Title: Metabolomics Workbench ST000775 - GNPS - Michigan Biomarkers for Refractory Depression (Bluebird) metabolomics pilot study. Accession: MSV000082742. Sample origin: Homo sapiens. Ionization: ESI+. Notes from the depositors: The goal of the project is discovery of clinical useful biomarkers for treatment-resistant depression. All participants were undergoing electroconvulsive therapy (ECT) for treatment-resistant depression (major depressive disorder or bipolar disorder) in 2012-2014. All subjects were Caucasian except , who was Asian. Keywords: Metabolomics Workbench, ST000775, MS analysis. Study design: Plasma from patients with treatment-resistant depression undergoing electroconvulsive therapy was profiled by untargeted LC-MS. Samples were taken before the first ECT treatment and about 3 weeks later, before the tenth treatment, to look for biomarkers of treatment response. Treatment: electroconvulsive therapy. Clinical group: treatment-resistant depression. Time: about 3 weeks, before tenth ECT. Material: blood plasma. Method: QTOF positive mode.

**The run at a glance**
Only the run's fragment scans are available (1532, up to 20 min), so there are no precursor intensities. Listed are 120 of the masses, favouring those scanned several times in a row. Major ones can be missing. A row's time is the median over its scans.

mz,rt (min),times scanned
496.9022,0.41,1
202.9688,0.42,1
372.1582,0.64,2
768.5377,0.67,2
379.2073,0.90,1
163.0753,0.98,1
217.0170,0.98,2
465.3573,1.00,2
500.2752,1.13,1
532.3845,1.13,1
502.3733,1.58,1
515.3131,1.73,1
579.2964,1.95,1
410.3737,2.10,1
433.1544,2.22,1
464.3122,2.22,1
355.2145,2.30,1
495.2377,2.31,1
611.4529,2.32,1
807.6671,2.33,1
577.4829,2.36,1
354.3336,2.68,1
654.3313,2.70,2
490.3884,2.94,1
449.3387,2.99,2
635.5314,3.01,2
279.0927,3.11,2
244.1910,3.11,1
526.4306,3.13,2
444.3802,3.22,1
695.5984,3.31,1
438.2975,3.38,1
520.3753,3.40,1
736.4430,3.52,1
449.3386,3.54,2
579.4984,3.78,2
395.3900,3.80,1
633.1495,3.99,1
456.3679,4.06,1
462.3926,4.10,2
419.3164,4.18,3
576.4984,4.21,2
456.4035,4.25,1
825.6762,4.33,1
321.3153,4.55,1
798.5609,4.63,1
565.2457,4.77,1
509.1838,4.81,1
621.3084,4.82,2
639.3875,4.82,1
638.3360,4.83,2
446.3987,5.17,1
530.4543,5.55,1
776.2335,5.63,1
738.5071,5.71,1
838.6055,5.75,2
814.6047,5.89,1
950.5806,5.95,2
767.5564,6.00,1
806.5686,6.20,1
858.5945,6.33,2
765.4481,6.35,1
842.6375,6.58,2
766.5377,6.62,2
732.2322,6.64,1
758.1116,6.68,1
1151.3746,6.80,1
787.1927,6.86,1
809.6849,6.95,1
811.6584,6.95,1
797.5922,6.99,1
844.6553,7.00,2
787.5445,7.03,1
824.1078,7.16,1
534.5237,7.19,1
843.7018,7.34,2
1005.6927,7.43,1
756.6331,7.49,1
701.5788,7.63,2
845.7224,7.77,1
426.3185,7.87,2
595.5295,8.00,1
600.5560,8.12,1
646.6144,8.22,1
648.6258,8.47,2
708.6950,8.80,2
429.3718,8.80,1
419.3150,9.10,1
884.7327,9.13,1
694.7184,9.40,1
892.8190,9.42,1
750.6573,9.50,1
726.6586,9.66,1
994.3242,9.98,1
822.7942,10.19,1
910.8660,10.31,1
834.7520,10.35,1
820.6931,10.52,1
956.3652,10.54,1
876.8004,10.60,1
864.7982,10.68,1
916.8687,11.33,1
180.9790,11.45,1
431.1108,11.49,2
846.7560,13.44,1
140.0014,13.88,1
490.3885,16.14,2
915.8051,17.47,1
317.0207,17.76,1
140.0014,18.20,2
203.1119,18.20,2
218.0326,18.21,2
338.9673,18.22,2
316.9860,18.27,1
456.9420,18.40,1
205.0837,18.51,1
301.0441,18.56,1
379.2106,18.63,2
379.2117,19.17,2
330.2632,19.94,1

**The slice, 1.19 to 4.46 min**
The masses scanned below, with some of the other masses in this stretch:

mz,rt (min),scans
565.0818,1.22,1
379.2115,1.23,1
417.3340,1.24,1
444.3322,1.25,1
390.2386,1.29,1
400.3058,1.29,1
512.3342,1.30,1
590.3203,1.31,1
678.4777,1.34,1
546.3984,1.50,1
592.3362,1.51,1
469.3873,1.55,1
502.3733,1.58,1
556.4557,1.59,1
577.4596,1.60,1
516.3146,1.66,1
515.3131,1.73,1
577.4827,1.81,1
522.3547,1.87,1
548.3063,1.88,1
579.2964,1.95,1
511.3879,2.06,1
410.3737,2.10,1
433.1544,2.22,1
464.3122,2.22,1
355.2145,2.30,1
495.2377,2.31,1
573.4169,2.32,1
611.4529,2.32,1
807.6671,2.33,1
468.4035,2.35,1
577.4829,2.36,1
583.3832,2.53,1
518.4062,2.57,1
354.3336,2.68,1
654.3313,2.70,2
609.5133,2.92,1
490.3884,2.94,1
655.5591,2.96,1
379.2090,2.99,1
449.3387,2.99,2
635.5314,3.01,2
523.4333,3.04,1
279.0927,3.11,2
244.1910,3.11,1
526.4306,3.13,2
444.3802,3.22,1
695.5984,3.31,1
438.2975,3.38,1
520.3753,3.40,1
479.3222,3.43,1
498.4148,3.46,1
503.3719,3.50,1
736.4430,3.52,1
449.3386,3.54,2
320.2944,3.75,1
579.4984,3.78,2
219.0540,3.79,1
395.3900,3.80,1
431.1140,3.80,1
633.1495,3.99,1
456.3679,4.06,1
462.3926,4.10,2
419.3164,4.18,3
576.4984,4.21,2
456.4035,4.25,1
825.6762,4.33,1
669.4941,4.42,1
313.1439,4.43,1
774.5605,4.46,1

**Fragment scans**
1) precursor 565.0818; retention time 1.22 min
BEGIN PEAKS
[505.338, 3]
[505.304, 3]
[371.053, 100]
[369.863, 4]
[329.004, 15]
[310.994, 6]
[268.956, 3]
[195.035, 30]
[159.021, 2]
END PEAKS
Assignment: Tentative formulas, best first: C16H27N2O16P2+, score 0.29.

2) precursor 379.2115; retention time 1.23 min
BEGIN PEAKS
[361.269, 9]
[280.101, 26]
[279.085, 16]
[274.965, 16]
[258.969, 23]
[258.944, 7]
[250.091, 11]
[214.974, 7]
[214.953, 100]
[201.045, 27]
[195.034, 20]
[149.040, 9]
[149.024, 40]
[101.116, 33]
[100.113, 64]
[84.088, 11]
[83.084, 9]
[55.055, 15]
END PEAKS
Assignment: Fragments with one fitting formula: 100.113 C6H14N+, 55.055 C4H7+.

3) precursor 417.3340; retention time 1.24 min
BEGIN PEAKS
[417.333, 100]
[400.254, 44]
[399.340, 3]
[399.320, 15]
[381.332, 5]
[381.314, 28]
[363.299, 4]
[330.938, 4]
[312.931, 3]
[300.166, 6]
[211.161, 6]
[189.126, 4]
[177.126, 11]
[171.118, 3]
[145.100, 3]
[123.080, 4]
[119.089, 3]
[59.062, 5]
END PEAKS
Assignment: Losses from the precursor: 2 H2O to 381.314. Fragments with one fitting formula: 171.118 C13H15+.

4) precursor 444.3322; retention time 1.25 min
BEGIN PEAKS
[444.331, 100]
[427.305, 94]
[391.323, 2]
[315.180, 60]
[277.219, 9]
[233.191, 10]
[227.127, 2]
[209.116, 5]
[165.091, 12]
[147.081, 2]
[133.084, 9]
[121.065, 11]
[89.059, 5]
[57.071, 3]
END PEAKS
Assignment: Likely CC(C)(C)CC(C)(C)c1ccc(OCCOCCOCCOCCOCCO)cc1 (C24H42O6, [M+NH4]+). Class: Benzene and substituted derivatives.
Chance of each structure for C24H42O6 [M+NH4]+: CC(C)(C)CC(C)(C)c1ccc(OCCOCCOCCOCCOCCO)cc1, p=0.73; CCCCCC(C)(C)c1ccc(OCCOCCOCCOCCOCCO)cc1, p=0.05; not listed, p=0.22

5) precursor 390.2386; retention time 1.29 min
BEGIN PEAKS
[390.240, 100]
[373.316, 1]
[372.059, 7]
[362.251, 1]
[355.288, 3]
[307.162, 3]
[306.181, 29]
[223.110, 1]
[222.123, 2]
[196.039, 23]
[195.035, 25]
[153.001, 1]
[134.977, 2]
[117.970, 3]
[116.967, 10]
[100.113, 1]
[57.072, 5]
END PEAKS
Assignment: Tentative formulas, best first: C19H37NO5P+, score 0.09.

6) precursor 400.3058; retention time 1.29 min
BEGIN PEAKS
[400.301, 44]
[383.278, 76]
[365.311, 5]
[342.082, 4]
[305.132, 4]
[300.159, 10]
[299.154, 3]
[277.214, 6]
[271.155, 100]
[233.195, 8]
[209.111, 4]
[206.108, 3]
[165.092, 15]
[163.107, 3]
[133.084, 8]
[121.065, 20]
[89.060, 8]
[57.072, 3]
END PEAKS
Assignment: Tentatively Triton X-45(n=4), CC(C)(C)CC(C)(C)c1ccc(OCCOCCOCCOCCO)cc1 (C22H38O5, [M+NH4]+). A better scan would help confirm this.
Chance of each structure for C22H38O5 [M+NH4]+: Triton X-45(n=4), CC(C)(C)CC(C)(C)c1ccc(OCCOCCOCCOCCO)cc1, p=0.55; not listed, p=0.45

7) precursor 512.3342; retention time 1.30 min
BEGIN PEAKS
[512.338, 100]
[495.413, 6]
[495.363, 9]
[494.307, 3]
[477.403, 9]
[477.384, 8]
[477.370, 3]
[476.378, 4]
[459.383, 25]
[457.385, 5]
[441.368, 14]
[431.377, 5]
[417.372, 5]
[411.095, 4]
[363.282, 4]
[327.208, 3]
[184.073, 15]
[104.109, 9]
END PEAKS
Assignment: Tentative composition C24H51NO8P+.

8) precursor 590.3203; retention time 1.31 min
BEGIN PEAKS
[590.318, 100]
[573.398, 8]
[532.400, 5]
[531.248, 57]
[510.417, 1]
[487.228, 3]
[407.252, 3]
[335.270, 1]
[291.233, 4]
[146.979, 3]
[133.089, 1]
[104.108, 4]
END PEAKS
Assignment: Fragment formulas: 531.248 C27H41NaO7P+, 291.233 C19H31O2+, 104.108 C5H14NO+. Probably LPC 22:6, C30H50NO7P, as [M+Na]+.

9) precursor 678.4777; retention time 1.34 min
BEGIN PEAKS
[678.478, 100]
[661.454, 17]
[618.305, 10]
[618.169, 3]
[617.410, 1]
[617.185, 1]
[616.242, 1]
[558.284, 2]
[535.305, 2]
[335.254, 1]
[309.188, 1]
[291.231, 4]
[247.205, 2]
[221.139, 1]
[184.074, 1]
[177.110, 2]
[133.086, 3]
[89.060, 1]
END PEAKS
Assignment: Tentatively CCCCCCCCCc1ccc(OCCOCCOCCOCCOCCOCCOCCOCCOCCOCCO)cc1 or a related isomer (C35H64O11, [M+NH4]+).
Chance of each structure for C35H64O11 [M+NH4]+: CCCCCCCCCc1ccc(OCCOCCOCCOCCOCCOCCOCCOCCOCCOCCO)cc1, p=0.39; CCCCCCC(C)(C)c1ccc(OCCOCCOCCOCCOCCOCCOCCOCCOCCOCCO)cc1, p=0.07; CC(C)CCCCCCc1ccc(OCCOCCOCCOCCOCCOCCOCCOCCOCCOCCO)cc1, p=0.06; CC(C)C(C)CC(C)(C)c1ccc(OCCOCCOCCOCCOCCOCCOCCOCCOCCOCCO)cc1, p=0.05; CCC(C)CCC(CC)c1ccc(OCCOCCOCCOCCOCCOCCOCCOCCOCCOCCO)cc1, p=0.05; not listed, p=0.38

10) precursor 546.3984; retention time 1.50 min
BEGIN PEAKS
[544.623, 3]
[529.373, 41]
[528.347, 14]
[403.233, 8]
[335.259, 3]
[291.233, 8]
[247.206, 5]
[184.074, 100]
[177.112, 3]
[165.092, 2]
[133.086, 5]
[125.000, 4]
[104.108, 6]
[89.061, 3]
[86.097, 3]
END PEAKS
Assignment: Losses from the precursor: NH3 to 529.373. Fragments with one fitting formula: 104.108 C5H14NO+.

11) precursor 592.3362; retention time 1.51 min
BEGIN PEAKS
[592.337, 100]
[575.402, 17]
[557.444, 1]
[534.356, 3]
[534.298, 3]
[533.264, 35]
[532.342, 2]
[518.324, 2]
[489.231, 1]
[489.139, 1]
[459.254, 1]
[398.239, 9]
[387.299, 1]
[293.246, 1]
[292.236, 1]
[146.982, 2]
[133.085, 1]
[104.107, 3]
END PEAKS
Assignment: Fragment formulas: 533.264 C27H43NaO7P+, 104.107 C5H14NO+. A weak lead: LPC 22:5, C30H52NO7P, [M+Na]+.

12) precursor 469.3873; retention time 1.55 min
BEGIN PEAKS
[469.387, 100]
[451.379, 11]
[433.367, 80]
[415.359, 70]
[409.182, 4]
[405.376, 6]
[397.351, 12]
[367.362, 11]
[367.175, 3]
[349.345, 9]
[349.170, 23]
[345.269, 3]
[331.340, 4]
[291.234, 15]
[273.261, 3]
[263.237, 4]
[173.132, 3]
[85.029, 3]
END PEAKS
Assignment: Likely formula C28H52O5 ([M+H]+, ion C28H53O5+).

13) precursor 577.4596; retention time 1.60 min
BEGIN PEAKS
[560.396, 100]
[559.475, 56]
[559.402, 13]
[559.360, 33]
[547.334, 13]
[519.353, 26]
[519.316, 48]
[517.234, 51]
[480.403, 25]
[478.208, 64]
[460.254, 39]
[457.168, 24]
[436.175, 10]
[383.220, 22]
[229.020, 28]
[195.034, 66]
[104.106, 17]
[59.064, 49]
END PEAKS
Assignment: Fragments with one fitting formula: 104.106 C5H14NO+. Possible markers: 104.106 (choline).

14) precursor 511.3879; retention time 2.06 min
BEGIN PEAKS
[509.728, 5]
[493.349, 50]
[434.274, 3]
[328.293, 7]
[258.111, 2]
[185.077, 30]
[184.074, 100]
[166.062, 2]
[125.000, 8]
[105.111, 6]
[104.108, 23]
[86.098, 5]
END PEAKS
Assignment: Likely formula C25H52NO6P ([M+NH4]+, ion C25H56N2O6P+). Class: Glycerophospholipids.

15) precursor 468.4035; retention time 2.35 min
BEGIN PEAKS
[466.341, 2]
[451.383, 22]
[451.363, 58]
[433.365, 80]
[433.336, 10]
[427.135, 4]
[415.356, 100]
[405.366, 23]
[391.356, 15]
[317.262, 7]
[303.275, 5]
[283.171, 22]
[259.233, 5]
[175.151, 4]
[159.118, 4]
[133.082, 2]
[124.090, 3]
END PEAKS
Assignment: Tentative formulas, best first: C28H54NO4+, score 0.72. If C28H54NO4+: assigned product ions: 433.365 C28H49O3+, 415.356 C28H47O2+, 391.356 C26H47O2+.

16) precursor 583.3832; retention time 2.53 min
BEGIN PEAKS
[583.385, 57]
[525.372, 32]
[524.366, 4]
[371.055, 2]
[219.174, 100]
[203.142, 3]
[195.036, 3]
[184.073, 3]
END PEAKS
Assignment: Tentative composition C33H51N4O5+.
Chance of each structure for C33H47N3O5 [M+NH4]+: CC(C)(C)c1cc(Cn2c(=O)[nH]c(=O)n(Cc3cc(C(C)(C)C)c(O)c(C(C)(C)C)c3)c2=O)cc(C(C)(C)C)c1O, p=0.46; not listed, p=0.54

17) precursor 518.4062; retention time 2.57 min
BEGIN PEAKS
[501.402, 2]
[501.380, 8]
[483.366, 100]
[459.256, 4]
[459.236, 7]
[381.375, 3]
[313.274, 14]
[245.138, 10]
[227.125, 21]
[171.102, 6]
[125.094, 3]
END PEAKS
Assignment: Tentative composition C28H56NO7+.

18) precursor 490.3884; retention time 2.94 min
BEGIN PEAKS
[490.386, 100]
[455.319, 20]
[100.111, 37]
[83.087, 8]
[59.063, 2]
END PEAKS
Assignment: Tentative composition C30H52NO4+.

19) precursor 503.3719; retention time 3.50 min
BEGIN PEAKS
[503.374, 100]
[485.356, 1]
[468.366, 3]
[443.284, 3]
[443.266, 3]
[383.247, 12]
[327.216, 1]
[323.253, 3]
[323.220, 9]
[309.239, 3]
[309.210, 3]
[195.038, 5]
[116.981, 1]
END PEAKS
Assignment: Tentative composition C29H52NaO5+. Another ion of the same compound would help confirm this.

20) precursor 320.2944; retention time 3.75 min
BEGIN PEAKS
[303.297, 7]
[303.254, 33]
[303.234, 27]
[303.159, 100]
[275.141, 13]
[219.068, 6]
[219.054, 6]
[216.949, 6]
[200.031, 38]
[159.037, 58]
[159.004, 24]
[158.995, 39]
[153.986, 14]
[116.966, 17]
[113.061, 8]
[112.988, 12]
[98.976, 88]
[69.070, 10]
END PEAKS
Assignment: Fragments with one fitting formula: 113.061 C6H9O2+, 69.070 C5H9+.

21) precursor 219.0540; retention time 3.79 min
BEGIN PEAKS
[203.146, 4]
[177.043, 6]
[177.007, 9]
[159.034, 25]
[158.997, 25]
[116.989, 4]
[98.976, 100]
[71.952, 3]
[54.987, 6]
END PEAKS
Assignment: Likely metal adduct ion.

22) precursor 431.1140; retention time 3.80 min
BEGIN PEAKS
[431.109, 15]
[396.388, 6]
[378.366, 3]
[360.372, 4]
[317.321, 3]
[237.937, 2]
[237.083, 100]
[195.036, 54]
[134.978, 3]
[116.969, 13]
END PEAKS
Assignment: Tentative formulas, best first: C21H18F3N4OS+, score 0.40.

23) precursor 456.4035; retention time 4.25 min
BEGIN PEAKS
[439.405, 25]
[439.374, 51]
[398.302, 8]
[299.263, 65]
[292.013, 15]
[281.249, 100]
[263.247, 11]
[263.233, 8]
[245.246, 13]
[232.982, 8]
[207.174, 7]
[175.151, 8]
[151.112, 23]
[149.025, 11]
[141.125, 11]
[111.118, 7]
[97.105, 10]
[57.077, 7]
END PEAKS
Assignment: The ion is C27H54NO4+.

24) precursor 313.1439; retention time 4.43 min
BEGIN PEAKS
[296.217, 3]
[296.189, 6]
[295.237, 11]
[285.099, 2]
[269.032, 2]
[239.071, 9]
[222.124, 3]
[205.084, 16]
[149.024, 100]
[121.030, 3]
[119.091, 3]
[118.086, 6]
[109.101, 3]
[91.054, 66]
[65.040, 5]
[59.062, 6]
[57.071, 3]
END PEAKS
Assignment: Likely Benzyl butyl phthalate, CCCCOC(=O)c1ccccc1C(=O)OCc1ccccc1 or a close isomer (C19H20O4, [M+H]+). Class: Benzene and substituted derivatives.
Chance of each structure for C19H20O4 [M+H]+: Benzyl butyl phthalate, CCCCOC(=O)c1ccccc1C(=O)OCc1ccccc1, p=0.44; not listed, p=0.56

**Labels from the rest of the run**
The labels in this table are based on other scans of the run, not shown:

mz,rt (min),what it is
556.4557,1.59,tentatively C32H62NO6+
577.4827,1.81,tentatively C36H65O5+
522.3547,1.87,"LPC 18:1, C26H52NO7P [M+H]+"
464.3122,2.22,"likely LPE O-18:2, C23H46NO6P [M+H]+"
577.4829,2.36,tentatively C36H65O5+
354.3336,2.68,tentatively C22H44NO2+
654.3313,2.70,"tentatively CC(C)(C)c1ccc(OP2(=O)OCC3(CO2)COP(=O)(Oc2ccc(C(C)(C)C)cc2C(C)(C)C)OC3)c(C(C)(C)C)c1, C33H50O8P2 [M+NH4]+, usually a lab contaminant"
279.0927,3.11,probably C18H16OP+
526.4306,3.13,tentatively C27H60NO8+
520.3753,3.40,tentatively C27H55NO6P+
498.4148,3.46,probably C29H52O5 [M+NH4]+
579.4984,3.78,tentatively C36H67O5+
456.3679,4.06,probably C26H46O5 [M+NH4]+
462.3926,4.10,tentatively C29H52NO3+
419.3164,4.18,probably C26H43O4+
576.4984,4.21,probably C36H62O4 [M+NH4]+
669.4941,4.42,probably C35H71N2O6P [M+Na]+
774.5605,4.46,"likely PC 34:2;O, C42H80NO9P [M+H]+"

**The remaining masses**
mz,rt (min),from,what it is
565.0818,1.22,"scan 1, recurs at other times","unknown (perhaps background, or a peak's tail)"
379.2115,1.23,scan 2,unknown
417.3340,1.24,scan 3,unknown
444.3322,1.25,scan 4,"likely CC(C)(C)CC(C)(C)c1ccc(OCCOCCOCCOCCOCCO)cc1, C24H42O6 [M+NH4]+, usually a lab contaminant"
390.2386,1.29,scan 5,unknown
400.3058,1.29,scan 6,"tentatively Triton X-45(n=4), C22H38O5 [M+NH4]+, usually a lab contaminant"
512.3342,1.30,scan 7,tentatively C24H51NO8P+
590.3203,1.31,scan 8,"likely LPC 22:6, C30H50NO7P [M+Na]+"
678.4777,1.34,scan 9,"tentatively CCCCCCCCCc1ccc(OCCOCCOCCOCCOCCOCCOCCOCCOCCOCCO)cc1 or an isomer, C35H64O11 [M+NH4]+, usually a lab contaminant"
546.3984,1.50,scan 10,unknown
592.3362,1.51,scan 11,"tentatively LPC 22:5, C30H52NO7P [M+Na]+"
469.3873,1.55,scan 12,probably C28H52O5 [M+H]+
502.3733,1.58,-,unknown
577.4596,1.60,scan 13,unknown
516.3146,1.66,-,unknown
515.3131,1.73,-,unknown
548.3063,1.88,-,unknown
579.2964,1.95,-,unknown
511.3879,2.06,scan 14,probably C25H52NO6P [M+NH4]+
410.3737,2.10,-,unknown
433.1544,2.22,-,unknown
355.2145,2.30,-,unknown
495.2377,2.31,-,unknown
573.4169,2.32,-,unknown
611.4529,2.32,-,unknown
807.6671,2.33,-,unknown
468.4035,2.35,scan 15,unknown
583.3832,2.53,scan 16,tentatively C33H51N4O5+
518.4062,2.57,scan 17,tentatively C28H56NO7+
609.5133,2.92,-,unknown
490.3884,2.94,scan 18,tentatively C30H52NO4+
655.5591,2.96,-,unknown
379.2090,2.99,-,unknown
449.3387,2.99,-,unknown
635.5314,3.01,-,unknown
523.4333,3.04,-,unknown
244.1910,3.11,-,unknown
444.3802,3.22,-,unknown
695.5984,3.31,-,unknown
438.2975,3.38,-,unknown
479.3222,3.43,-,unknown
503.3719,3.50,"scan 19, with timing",probably [M+Na]+ of the molecule that gives 498.4148 (C29H52O5)
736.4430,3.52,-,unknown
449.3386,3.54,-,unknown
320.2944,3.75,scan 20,unknown
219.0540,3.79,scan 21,probably a metal adduct ion
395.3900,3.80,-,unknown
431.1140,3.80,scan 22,unknown
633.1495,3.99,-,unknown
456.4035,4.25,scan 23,probably C27H54NO4+
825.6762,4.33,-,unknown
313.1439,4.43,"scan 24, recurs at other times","likely Benzyl butyl phthalate or an isomer, C19H20O4 [M+H]+, usually a lab contaminant (perhaps background, or a peak's tail)"

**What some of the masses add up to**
- At 3.46 min, 2 masses probably come from one molecule, C29H52O5: 498.4148 [M+NH4]+ and 503.3719 [M+Na]+.